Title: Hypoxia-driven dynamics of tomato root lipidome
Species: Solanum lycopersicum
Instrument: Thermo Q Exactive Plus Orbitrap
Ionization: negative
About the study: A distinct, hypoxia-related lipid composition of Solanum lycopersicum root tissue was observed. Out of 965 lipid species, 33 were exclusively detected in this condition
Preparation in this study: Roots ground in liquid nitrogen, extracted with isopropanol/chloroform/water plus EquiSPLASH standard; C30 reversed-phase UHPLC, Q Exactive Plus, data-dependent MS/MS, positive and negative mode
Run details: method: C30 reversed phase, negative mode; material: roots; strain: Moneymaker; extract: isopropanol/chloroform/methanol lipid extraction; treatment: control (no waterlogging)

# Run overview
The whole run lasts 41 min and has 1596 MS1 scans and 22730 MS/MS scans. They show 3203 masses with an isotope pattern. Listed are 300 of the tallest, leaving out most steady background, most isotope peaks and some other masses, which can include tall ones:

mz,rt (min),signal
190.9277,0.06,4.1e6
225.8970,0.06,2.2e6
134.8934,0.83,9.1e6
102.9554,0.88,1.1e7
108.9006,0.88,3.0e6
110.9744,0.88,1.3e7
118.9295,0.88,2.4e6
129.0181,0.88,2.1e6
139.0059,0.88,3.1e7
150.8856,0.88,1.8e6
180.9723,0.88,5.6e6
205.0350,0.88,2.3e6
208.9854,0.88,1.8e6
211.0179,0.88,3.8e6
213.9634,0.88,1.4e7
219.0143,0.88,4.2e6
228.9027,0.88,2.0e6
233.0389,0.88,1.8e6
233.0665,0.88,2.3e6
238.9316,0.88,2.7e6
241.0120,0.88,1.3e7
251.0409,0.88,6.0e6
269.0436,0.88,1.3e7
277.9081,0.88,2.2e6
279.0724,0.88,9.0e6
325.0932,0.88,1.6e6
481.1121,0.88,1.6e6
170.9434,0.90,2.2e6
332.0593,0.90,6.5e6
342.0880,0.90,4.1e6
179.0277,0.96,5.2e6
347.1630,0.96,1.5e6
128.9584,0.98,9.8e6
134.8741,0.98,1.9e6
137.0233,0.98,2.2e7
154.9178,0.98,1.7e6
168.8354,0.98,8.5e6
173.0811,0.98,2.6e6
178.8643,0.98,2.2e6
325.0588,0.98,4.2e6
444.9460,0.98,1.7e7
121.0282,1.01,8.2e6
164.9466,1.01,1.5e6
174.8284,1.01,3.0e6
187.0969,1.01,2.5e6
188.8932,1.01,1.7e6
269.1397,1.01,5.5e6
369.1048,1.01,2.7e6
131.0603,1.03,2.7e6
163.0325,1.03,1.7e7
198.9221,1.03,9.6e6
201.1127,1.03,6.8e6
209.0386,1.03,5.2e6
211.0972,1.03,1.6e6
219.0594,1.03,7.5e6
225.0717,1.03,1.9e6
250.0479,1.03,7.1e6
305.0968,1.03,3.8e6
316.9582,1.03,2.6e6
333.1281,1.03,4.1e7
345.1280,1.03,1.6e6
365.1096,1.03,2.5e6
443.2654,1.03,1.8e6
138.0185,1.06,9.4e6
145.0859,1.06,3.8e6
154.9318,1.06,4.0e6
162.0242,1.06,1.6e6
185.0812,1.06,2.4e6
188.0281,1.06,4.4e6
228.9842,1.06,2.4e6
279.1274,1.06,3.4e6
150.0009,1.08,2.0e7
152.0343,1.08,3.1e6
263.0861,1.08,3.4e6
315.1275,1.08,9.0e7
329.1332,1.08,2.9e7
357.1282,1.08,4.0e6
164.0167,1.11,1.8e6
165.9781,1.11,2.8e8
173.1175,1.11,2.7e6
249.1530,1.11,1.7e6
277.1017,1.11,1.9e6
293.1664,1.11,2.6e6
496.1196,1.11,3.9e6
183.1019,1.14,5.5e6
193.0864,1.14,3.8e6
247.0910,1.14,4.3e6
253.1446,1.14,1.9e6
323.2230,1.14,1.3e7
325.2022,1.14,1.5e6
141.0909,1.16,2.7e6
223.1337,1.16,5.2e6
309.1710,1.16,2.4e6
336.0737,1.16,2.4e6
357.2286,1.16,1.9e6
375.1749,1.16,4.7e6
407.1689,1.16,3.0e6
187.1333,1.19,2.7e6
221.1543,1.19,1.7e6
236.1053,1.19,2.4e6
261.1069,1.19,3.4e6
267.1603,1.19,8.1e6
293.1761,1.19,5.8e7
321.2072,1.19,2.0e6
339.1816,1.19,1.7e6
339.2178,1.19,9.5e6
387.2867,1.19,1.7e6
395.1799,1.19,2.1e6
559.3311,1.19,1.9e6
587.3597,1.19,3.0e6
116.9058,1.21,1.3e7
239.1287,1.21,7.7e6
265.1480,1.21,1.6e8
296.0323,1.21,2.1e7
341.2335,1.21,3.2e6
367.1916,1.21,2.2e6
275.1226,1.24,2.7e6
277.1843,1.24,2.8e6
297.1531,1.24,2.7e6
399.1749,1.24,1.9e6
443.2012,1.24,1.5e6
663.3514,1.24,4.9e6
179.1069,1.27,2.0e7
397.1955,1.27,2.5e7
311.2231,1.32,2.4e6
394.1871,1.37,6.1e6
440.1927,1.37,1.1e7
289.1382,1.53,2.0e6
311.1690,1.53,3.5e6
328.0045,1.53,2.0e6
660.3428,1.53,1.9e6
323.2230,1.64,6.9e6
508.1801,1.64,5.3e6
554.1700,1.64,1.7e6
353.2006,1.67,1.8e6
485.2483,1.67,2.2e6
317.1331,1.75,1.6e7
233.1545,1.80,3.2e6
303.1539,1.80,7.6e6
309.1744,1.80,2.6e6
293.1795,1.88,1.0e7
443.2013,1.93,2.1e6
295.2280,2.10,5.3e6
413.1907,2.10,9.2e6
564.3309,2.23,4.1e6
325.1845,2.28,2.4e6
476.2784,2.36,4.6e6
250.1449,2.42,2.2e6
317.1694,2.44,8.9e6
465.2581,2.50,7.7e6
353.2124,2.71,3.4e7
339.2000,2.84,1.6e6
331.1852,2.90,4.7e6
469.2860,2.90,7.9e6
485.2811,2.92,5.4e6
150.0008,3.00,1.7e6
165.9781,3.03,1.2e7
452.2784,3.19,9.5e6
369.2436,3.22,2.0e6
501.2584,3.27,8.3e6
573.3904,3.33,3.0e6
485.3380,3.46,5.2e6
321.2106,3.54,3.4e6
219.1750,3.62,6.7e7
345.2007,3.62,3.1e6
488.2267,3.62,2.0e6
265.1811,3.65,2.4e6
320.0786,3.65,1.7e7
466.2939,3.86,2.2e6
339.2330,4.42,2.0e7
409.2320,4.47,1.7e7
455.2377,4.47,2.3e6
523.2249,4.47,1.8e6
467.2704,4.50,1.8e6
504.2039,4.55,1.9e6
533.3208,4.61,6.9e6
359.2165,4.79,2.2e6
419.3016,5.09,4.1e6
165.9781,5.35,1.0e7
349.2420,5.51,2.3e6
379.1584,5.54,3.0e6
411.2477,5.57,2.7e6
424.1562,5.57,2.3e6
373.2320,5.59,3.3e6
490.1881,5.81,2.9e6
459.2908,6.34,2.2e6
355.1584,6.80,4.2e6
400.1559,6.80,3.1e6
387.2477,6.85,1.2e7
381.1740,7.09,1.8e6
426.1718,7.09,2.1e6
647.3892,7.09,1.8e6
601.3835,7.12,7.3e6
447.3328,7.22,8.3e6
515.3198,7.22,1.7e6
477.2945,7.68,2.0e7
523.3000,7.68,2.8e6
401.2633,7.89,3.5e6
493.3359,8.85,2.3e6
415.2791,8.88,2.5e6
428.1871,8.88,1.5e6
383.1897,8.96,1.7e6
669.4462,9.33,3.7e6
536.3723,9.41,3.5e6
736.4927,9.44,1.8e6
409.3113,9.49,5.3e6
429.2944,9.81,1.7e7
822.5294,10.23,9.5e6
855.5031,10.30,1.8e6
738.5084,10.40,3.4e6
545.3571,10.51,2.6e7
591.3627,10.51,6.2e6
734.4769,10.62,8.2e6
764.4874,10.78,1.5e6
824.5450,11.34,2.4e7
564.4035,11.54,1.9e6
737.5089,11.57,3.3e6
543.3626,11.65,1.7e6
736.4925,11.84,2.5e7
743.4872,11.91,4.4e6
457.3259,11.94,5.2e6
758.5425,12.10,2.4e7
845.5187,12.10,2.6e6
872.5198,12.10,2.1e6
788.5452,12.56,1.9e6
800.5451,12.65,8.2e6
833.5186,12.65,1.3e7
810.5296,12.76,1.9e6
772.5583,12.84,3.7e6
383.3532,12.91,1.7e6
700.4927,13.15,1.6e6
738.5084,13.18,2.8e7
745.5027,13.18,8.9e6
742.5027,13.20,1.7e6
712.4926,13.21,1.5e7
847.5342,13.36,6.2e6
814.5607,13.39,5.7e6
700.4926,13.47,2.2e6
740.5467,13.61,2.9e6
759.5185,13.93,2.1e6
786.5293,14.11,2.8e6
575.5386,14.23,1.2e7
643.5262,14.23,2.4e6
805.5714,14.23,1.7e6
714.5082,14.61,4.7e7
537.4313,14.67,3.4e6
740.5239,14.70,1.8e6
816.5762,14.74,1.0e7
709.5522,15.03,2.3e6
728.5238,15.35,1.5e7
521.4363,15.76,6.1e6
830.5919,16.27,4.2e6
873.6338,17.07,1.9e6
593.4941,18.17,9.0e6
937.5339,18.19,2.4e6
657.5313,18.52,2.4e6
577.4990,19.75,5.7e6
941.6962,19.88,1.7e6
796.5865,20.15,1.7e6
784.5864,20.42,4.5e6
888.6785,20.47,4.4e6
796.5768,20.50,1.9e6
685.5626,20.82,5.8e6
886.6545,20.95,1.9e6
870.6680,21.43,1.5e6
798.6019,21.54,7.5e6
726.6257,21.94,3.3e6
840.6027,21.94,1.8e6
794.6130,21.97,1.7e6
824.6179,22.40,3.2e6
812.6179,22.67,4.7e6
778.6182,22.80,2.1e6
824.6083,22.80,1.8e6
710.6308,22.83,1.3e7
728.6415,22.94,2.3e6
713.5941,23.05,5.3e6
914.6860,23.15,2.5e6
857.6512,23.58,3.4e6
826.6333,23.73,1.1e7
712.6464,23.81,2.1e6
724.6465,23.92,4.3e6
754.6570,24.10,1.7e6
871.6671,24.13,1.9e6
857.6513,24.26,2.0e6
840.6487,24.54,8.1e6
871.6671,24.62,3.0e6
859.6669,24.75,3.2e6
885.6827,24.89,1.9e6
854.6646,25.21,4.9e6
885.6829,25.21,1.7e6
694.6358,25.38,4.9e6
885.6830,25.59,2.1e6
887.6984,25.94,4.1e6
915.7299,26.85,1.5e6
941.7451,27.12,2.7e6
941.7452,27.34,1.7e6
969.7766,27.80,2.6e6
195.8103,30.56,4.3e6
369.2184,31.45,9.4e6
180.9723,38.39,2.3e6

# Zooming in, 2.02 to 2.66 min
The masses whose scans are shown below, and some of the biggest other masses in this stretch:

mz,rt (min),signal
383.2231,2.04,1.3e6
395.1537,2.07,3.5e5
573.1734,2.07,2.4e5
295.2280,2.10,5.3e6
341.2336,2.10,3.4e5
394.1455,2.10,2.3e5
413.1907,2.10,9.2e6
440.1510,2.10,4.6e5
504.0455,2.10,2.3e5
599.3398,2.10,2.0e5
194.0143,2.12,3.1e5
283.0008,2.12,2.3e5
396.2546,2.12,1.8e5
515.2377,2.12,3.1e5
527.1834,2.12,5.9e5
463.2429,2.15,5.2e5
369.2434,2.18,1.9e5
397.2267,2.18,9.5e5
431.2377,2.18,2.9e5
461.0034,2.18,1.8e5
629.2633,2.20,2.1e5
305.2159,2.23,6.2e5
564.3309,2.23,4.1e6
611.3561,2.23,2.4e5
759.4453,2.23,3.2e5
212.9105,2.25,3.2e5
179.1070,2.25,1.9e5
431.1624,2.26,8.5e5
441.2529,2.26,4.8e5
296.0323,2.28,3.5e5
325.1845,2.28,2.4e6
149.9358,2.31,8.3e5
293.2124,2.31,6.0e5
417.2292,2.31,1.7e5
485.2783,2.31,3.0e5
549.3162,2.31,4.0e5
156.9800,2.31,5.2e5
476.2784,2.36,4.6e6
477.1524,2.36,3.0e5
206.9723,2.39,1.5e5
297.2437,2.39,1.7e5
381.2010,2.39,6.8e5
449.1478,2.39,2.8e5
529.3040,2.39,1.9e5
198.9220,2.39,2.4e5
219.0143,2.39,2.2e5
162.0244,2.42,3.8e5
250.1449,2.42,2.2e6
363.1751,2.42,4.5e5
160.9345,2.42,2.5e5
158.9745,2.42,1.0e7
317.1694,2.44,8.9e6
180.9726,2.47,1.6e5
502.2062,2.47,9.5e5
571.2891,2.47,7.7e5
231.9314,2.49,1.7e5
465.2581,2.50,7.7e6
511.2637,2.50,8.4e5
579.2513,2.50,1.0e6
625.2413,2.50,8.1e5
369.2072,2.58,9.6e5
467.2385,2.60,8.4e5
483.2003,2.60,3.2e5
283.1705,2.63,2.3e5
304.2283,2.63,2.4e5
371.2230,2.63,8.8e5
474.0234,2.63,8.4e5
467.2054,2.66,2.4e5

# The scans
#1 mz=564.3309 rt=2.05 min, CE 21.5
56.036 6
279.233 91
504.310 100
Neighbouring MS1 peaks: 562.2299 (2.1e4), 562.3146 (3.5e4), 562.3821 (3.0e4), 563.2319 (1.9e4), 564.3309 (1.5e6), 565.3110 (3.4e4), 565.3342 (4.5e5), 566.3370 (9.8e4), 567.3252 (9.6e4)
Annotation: Fragments are those of a lysophosphatidylcholine. Mass fits LPC 18:2, C26H50NO7P, as [M+HCOO]-.
Peak assignments: m/z 279.233 C18H31O2-; m/z 504.310 C25H47NO7P-

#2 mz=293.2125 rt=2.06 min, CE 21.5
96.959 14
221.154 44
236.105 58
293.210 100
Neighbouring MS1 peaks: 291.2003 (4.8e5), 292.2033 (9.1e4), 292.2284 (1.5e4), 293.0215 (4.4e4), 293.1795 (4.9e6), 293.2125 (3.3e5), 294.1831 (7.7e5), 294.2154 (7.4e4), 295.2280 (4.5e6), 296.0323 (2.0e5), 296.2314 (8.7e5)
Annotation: The ion is C18H29O3-. This scan alone may not settle the call. The spectrum may be mixed.

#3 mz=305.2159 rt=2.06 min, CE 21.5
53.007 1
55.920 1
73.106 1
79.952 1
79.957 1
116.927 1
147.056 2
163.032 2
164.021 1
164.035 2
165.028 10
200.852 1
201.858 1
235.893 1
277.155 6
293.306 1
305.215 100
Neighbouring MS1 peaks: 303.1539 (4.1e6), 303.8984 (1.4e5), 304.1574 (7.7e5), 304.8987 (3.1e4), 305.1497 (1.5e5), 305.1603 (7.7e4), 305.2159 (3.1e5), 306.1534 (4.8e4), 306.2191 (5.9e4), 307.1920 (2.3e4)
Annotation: The ion is C16H33O3S-. This scan alone may not settle the call.

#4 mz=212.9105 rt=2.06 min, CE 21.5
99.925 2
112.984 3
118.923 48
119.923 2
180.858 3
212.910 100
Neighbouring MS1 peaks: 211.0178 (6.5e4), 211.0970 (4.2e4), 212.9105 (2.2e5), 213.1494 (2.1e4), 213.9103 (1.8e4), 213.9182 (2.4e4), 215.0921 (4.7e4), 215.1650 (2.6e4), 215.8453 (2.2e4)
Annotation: Reads as inorganic or metal-containing ion.

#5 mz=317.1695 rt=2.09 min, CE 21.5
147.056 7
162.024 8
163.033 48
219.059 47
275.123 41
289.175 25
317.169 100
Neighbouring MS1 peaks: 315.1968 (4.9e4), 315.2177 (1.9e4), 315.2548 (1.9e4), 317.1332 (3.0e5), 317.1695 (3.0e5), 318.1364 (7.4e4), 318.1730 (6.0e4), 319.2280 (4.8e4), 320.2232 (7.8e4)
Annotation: Neutral losses: CO to 289.175, C3H6 to 275.123.

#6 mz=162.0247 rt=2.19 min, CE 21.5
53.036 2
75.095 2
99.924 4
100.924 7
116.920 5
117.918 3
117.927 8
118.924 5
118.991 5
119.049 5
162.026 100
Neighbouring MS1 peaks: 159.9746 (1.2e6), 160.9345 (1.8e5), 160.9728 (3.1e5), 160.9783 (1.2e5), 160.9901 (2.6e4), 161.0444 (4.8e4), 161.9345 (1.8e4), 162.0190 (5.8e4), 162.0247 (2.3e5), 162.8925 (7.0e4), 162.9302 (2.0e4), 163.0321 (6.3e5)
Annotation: Reads as inorganic or metal-containing ion.

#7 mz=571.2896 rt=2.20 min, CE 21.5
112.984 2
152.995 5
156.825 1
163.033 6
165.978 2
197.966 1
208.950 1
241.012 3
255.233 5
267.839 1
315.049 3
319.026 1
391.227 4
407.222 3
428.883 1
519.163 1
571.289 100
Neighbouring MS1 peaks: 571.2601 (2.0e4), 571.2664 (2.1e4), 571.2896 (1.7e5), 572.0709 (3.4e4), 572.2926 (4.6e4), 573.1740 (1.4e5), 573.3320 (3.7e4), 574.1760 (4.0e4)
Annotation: Level 3: LPI 16:0 | C25H49O12P | [M-H]-.
Peak assignments: m/z 241.012 C6H10O8P-; m/z 255.233 C16H31O2-; m/z 315.049 C9H16O10P-; m/z 571.289 precursor

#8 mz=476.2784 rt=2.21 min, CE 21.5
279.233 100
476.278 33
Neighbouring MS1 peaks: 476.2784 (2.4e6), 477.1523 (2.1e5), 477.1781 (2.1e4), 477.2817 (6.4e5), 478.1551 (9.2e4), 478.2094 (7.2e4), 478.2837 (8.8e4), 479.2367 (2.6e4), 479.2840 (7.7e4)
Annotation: C23H43NO7P-; most likely C23H44NO7P as [M-H]-. No structure assigned. Class: Glycerophospholipids.
Peak assignments: m/z 279.233 C18H31O2-; m/z 476.278 precursor

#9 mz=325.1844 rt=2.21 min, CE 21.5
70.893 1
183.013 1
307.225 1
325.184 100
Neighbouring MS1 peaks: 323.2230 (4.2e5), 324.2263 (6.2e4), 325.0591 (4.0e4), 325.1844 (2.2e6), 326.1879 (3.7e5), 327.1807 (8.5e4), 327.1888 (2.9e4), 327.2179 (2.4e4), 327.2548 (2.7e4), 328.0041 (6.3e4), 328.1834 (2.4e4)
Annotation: The ion is C18H29O3S-. This scan alone may not settle the call.

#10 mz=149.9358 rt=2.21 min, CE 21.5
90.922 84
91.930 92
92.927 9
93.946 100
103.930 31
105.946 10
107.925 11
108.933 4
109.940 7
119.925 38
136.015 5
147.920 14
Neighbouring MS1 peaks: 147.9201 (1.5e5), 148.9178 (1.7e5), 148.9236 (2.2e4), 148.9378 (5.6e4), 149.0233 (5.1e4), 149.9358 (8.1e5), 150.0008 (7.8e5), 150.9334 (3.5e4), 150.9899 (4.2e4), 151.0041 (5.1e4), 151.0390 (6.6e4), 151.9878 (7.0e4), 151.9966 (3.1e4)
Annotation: Reads as inorganic or metal-containing ion.

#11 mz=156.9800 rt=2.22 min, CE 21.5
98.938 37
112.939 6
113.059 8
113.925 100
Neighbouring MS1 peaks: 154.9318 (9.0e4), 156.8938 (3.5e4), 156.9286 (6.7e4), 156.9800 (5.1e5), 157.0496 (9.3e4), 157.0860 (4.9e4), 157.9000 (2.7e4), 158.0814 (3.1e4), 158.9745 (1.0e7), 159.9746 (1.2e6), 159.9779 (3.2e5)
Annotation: Reads as inorganic or metal-containing ion.

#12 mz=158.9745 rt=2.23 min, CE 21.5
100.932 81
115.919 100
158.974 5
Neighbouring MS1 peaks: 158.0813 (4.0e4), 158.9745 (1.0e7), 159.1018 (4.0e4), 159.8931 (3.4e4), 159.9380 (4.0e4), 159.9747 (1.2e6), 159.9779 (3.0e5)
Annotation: Reads as inorganic or metal-containing ion.

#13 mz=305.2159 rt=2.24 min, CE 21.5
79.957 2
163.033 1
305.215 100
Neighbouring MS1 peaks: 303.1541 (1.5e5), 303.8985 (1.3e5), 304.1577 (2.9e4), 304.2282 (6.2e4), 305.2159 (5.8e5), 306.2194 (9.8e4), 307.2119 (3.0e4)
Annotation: Tentatively 1-Hexadecanesulfonic acid, CCCCCCCCCCCCCCCCS(=O)(=O)O or a related isomer (C16H34O3S, [M-H]-). Class: Organic sulfonic acids and derivatives. This scan alone may not settle the call.

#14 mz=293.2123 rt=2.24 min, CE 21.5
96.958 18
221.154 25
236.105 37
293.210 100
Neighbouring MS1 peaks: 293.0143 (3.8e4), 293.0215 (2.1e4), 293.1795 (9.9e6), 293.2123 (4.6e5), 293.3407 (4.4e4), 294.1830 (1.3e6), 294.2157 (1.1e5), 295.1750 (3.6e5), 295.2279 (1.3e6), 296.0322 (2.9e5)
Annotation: The ion is C18H29O3-. This scan alone may not settle the call. The spectrum may be mixed.

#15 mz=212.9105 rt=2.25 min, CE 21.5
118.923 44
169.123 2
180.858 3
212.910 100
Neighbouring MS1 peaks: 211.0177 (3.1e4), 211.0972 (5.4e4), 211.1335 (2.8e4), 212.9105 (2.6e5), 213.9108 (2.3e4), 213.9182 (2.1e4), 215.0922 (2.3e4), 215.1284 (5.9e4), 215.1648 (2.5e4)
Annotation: Reads as inorganic or metal-containing ion. This scan alone may not settle the call.

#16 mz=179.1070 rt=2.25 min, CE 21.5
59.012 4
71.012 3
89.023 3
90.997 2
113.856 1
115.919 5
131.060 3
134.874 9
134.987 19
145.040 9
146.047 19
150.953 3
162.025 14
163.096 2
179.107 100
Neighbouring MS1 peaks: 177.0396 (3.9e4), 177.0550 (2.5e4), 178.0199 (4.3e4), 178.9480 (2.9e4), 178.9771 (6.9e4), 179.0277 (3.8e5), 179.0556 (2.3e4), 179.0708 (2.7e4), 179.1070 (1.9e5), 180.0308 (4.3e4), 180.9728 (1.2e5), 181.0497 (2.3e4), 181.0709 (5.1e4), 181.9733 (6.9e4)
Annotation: Reads as inorganic or metal-containing ion. This scan alone may not settle the call. The spectrum may be mixed.

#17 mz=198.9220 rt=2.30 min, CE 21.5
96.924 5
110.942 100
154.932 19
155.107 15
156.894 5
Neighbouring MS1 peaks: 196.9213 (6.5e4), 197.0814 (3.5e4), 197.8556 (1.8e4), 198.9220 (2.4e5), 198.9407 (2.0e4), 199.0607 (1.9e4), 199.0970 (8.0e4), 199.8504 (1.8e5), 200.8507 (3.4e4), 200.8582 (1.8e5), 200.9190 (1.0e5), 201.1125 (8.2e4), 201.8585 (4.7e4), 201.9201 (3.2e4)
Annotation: Reads as inorganic or metal-containing ion.

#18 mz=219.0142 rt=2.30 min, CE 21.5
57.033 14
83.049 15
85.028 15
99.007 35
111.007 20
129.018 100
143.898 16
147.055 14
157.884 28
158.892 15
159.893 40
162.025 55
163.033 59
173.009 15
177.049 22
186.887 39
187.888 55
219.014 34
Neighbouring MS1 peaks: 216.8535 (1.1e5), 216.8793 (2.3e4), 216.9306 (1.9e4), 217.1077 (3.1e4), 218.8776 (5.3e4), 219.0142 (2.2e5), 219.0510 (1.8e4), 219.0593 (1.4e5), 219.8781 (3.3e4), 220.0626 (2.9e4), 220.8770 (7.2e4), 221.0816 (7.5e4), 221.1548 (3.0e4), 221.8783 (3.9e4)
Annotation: Reads as inorganic or metal-containing ion. This scan alone may not settle the call.

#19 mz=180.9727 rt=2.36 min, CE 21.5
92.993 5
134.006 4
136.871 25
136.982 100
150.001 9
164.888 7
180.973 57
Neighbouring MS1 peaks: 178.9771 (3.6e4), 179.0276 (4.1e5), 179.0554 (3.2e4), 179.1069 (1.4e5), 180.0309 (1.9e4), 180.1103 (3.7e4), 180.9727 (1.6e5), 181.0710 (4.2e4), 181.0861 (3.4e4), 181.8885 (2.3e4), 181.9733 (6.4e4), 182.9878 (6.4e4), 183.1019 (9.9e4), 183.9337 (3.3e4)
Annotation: Reads as inorganic or metal-containing ion.

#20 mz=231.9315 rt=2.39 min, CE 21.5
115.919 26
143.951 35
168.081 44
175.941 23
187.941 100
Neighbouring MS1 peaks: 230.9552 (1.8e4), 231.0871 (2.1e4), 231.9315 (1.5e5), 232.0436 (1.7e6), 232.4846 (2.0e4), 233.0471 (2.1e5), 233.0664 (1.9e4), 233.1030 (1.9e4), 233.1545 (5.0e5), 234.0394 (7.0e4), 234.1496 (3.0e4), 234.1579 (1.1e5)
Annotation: Reads as inorganic or metal-containing ion. The spectrum may be mixed.

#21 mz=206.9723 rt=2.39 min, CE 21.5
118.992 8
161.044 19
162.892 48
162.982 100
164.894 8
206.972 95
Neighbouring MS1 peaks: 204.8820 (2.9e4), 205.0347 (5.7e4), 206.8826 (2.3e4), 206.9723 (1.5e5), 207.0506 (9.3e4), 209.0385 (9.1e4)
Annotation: Reads as inorganic or metal-containing ion.

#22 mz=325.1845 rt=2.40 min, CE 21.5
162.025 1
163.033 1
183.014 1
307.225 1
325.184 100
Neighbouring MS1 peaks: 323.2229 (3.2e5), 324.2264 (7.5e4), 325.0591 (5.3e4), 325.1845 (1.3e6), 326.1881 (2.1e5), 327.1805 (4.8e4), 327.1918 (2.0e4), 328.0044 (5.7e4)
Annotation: The ion is C18H29O3S-. This scan alone may not settle the call.

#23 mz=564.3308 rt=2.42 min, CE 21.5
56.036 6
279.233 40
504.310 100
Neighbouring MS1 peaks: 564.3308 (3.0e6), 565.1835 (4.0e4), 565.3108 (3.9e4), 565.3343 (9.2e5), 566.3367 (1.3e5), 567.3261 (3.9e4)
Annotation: Fragments are those of a lysophosphatidylcholine. Mass fits LPC 18:2, C26H50NO7P, as [M+HCOO]-.
Peak assignments: m/z 279.233 C18H31O2-; m/z 504.310 C25H47NO7P-

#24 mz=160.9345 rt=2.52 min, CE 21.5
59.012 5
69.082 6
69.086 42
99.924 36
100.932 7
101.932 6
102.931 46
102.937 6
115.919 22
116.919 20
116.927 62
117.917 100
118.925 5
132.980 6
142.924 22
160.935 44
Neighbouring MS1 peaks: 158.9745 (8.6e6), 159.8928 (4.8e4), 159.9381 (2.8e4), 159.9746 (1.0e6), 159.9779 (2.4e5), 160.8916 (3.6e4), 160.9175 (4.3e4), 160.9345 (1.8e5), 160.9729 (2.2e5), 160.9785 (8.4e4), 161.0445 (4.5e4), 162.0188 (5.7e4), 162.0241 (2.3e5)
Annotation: Reads as inorganic or metal-containing ion. The spectrum may be mixed.

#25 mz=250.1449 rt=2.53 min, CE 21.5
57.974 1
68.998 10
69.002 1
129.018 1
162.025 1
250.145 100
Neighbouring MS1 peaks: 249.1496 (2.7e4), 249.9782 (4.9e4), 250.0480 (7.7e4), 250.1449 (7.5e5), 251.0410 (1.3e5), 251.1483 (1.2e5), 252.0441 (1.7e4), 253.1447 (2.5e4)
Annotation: Best ion formula, uncertain: C14H20NO3-.
Peak assignments: m/z 68.998 C3HO2-; m/z 250.145 precursor

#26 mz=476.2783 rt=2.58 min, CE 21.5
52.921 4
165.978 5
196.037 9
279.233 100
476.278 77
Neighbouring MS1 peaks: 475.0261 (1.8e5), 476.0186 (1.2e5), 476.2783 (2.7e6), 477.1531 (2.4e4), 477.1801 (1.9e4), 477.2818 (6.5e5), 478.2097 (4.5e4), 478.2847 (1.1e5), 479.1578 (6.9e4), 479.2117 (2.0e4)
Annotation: [M-H]- of LPE 18:2, C23H44NO7P (rule-based lipid annotation).
Peak assignments: m/z 196.037 C5H11NO5P-; m/z 279.233 C18H31O2-; m/z 476.278 precursor

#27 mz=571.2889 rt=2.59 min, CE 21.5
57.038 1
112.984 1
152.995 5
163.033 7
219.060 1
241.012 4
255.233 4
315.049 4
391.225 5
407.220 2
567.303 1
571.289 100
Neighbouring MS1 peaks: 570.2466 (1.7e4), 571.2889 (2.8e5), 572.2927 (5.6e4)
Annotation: lysophosphatidylinositol; LPI 16:0; C25H49O12P; [M-H]-.
Peak assignments: m/z 241.012 C6H10O8P-; m/z 255.233 C16H31O2-; m/z 315.049 C9H16O10P-; m/z 391.225 C19H36O6P-; m/z 407.220 C19H36O7P-; m/z 571.289 precursor

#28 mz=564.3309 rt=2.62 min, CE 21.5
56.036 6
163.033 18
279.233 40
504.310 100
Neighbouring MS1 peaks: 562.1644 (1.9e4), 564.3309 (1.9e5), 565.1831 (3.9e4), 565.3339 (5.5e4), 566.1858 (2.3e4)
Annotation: Fragments are those of a lysophosphatidylcholine. Mass fits LPC 18:2, C26H50NO7P, as [M+HCOO]-.
Peak assignments: m/z 279.233 C18H31O2-; m/z 504.310 C25H47NO7P-

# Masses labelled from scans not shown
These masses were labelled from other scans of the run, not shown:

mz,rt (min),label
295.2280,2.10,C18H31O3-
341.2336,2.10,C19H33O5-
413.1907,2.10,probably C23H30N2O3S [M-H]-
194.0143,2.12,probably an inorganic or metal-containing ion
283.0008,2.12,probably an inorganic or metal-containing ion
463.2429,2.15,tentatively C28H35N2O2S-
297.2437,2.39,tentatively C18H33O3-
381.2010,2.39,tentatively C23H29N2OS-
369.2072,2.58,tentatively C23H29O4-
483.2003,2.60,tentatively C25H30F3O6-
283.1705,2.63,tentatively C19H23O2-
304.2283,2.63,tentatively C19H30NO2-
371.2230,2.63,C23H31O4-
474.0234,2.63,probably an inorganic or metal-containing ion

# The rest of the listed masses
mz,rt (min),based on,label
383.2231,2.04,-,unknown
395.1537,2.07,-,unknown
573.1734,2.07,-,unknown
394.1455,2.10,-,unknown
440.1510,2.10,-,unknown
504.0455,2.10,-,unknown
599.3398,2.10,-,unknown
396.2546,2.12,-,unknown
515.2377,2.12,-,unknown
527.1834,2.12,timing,probably [M+CF3COO]- of the molecule that gives 413.1907 (C23H30N2O3S)
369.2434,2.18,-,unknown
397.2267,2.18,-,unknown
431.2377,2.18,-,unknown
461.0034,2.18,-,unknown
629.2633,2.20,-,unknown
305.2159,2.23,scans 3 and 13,"tentatively 1-Hexadecanesulfonic acid or an isomer, C16H34O3S [M-H]-, usually a lab contaminant"
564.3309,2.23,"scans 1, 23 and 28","LPC 18:2, C26H50NO7P [M+HCOO]-"
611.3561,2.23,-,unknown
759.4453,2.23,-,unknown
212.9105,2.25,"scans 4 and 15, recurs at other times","probably an inorganic or metal-containing ion (perhaps background, or a peak's tail)"
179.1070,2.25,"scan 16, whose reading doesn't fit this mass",unknown
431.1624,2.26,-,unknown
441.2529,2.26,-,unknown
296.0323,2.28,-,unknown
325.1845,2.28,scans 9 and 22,probably C18H29O3S-
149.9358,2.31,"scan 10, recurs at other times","probably an inorganic or metal-containing ion (perhaps background, or a peak's tail)"
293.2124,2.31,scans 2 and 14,probably C18H29O3- (the spectrum may be mixed)
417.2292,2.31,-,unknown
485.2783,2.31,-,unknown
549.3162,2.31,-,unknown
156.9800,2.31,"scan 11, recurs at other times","probably an inorganic or metal-containing ion (perhaps background, or a peak's tail)"
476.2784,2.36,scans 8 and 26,"LPE 18:2, C23H44NO7P [M-H]-"
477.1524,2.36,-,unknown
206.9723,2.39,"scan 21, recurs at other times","probably an inorganic or metal-containing ion (perhaps background, or a peak's tail)"
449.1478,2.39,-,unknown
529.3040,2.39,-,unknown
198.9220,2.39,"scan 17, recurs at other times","probably an inorganic or metal-containing ion (perhaps background, or a peak's tail)"
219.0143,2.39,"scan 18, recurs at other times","probably an inorganic or metal-containing ion (perhaps background, or a peak's tail)"
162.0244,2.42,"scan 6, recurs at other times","probably an inorganic or metal-containing ion (perhaps background, or a peak's tail)"
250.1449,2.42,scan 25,tentatively C14H20NO3-
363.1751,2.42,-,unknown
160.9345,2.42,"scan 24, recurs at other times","probably an inorganic or metal-containing ion (perhaps background, or a peak's tail)"
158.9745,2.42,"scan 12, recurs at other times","probably an inorganic or metal-containing ion (perhaps background, or a peak's tail)"
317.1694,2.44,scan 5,unknown
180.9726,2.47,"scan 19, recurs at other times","probably an inorganic or metal-containing ion (perhaps background, or a peak's tail)"
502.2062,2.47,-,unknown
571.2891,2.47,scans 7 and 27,"LPI 16:0, C25H49O12P [M-H]-"
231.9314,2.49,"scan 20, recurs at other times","probably an inorganic or metal-containing ion (perhaps background, or a peak's tail)"
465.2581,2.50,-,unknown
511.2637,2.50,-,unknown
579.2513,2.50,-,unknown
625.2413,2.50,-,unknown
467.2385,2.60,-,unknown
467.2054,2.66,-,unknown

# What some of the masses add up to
- At 2.10 min, 2 masses probably come from one molecule, C23H30N2O3S: 413.1907 [M-H]- and 527.1834 [M+CF3COO]-.